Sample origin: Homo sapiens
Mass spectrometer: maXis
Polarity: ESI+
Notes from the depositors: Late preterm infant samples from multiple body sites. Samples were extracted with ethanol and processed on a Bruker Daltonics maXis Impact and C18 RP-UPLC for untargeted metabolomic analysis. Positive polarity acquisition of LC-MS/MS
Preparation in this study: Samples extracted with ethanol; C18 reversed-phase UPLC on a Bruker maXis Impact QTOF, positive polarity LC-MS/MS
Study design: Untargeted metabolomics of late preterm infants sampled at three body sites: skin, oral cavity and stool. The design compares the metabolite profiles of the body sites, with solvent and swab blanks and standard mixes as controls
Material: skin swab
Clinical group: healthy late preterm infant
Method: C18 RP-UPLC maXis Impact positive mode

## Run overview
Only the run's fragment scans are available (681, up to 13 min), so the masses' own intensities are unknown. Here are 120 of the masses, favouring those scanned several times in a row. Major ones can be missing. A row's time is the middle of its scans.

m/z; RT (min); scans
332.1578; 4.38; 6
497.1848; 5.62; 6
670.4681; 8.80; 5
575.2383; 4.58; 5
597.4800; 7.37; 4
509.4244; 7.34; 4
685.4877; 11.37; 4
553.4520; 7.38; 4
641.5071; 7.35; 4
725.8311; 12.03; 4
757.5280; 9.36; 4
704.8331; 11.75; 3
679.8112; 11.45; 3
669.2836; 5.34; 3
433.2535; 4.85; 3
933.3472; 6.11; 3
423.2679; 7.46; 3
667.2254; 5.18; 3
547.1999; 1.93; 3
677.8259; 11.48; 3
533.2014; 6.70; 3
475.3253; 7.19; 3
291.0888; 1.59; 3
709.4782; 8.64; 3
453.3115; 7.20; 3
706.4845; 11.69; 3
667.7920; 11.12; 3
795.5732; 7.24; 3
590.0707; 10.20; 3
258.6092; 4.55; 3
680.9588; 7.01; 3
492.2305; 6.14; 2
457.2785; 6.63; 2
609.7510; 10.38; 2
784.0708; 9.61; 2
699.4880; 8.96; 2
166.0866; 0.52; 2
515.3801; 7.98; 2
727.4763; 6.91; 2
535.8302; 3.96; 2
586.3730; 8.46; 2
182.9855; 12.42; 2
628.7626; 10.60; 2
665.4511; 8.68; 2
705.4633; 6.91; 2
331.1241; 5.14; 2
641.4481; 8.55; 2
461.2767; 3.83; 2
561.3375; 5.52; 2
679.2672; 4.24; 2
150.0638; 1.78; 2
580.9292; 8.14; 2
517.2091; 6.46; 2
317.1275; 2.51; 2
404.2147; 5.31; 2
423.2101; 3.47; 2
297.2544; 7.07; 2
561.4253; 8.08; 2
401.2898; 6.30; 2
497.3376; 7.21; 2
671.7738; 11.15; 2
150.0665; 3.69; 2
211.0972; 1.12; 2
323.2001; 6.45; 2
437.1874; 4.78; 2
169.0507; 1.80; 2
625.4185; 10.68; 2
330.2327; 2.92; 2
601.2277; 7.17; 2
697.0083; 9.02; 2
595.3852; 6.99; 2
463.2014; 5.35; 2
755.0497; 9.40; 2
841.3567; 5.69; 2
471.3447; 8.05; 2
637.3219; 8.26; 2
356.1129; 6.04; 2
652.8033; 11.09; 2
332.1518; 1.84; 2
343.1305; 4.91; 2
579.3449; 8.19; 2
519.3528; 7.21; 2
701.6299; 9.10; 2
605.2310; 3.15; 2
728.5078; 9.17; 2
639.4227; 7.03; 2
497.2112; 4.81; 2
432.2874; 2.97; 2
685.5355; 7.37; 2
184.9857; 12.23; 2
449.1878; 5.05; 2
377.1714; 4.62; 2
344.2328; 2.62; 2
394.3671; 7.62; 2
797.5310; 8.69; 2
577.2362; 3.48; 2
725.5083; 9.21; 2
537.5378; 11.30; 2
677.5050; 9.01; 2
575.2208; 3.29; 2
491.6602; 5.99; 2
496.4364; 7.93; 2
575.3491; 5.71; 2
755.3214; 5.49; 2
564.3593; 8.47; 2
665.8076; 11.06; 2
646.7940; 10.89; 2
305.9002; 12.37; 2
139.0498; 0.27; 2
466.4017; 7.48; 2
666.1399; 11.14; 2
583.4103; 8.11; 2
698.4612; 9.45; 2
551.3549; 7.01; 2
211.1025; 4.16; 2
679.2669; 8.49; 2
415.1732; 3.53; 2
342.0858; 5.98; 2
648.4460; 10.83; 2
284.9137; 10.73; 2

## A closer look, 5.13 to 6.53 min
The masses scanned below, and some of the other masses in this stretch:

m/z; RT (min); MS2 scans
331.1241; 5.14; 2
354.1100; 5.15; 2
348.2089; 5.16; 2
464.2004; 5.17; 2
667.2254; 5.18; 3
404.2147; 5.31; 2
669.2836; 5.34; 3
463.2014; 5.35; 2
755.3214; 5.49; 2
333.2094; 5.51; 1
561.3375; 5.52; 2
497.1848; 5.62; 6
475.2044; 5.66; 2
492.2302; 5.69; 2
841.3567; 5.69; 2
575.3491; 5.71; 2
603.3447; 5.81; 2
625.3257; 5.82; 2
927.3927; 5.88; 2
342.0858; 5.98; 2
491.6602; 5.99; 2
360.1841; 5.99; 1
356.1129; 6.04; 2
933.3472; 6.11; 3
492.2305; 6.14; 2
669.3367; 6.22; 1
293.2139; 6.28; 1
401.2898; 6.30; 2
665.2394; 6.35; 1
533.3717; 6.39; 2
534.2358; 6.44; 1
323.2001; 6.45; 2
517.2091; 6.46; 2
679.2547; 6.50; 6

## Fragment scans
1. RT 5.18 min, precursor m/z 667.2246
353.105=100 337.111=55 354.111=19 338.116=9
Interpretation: Formula candidates: C31H39O16+, score 0.43.

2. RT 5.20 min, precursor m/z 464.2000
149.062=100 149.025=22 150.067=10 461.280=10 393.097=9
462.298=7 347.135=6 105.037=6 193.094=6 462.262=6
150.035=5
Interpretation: Formula candidates: C16H34NO14+, score 0.11; C26H30N3O3S+, score 0.11.

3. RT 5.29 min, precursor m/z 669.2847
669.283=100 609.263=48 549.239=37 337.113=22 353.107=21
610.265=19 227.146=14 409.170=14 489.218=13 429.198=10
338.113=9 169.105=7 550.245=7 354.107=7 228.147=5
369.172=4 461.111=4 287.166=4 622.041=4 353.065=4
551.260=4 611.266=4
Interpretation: Precursor loses C2H4O2 to 609.263, C6H12O6 to 489.218.

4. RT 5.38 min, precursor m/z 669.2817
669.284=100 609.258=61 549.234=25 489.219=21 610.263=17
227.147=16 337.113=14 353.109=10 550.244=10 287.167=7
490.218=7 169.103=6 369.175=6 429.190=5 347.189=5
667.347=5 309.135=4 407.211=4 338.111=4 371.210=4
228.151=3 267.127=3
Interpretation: Precursor loses C2H4O2 to 609.258, C6H12O6 to 489.219.

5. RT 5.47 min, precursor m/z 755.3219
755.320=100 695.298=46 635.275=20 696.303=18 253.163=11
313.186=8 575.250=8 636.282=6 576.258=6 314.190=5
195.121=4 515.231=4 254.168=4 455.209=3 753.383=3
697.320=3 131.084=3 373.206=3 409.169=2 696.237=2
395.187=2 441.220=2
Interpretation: Ion formula probably C34H52NaO17+.
Peaks:
195.121 C8H19O5+
253.163 C11H25O6+
313.186 C13H29O8+
373.206 C15H33O10+
575.250 C28H40NaO11+
695.298 C34H47O15+

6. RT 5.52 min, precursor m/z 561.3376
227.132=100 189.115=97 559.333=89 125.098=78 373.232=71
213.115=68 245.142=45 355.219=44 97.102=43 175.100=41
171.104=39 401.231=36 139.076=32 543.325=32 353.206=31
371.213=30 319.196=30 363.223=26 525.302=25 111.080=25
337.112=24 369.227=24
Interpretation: Precursor loses H2O to 543.325. Low-mass fragments fit 97.102 C7H13+.

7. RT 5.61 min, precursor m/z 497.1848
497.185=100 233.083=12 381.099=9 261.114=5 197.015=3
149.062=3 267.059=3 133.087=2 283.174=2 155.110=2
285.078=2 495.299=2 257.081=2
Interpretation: C25H30NaO9+; most likely C25H30O9 as [M+Na]+. No structure assigned. This scan alone may not settle the call.
Peaks:
133.087 C6H13O3+
149.062 C9H9O2+
233.083 C13H13O4+
261.114 C15H17O4+
285.078 C16H13O5+
381.099 C19H18NaO7+
497.185 precursor

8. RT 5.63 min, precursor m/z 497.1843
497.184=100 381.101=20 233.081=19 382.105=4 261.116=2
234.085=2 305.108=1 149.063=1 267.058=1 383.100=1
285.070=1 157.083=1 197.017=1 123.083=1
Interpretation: Ion formula probably C25H30NaO9+. This scan alone may not settle the call.

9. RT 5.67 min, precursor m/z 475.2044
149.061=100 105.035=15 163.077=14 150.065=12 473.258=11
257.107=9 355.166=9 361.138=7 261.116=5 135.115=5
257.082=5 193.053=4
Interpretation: Elutes with scan 7, and together they fit one molecule, C25H30O9, as [M+Na]+ there and [M+H]+ here. Going by this scan only: No annotation.

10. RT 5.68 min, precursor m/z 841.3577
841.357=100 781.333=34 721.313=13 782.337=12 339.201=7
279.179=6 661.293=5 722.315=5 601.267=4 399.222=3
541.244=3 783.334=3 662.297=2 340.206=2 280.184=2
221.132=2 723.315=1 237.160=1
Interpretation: Precursor loses C2H4O2 to 781.333, C6H12O6 to 661.293.

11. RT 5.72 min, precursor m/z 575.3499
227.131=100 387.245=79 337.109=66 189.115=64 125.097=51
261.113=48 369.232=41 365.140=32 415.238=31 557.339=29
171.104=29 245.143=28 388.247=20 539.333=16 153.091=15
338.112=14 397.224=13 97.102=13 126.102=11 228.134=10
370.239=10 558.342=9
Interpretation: The ion is C29H51O11+. Some main peaks are unassigned, so the spectrum may be mixed.

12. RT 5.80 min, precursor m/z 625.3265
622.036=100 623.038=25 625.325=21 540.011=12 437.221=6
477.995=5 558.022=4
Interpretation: Ion formula probably C30H50NaO12+. This scan alone may not settle the call. Some main peaks are unassigned, so the spectrum may be mixed.

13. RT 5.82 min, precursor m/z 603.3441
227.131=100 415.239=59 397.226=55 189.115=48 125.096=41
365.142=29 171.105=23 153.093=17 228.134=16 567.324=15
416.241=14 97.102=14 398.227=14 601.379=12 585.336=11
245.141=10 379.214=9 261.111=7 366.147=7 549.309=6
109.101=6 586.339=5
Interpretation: Ion formula probably C30H51O12+.

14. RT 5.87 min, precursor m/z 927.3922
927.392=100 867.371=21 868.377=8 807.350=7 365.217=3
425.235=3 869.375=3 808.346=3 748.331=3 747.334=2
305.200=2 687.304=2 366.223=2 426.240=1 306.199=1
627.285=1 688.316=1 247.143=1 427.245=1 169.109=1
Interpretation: Precursor loses C2H4O2 to 867.371, C6H12O6 to 747.334.

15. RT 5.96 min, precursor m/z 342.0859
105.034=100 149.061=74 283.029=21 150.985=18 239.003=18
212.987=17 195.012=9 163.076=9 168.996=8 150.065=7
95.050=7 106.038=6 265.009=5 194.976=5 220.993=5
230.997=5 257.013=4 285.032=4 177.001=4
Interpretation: No annotation.

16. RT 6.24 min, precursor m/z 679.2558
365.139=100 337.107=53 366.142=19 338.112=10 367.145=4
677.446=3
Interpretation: C38H40NaO10+; most likely C19H20O5 as [2M+Na]+. No structure assigned. Another ion of the same compound would help confirm this.

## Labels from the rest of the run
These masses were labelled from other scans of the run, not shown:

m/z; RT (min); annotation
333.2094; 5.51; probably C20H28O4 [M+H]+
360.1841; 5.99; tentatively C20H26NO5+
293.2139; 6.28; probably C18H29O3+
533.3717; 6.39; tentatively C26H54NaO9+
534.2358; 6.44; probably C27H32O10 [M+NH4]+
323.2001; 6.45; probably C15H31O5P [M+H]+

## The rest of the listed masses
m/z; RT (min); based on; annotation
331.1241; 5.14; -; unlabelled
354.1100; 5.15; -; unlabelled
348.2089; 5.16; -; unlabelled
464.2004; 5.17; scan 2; unlabelled
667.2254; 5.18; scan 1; unlabelled
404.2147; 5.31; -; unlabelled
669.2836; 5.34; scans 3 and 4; unlabelled
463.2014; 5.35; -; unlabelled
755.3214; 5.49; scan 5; tentatively C34H52NaO17+
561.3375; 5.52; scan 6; unlabelled
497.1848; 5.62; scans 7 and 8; probably C25H30O9 [M+Na]+
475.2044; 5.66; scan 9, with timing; probably [M+H]+ of the molecule that gives 497.1848 (C25H30O9)
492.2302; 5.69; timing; probably [M+NH4]+ of the molecule that gives 497.1848 (C25H30O9)
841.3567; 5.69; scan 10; unlabelled
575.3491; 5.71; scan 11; probably C29H51O11+ (the spectrum may be mixed)
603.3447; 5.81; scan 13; tentatively C30H51O12+
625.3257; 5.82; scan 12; tentatively C30H50NaO12+ (the spectrum may be mixed)
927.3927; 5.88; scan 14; unlabelled
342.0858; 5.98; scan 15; unlabelled
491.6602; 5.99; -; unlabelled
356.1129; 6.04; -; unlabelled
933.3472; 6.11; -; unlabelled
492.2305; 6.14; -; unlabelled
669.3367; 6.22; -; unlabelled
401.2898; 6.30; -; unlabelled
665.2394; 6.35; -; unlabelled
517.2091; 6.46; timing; probably [M+H]+ of the molecule that gives 534.2358 (C27H32O10)
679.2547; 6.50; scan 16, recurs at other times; probably C19H20O5 [2M+Na]+ (perhaps background, or a peak's tail)

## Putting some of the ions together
- At 5.62 min, 3 masses probably come from one molecule, C25H30O9: 497.1848 [M+Na]+, 475.2044 [M+H]+ and 492.2302 [M+NH4]+.
- At 6.44 min, 2 masses probably come from one molecule, C27H32O10: 534.2358 [M+NH4]+ and 517.2091 [M+H]+.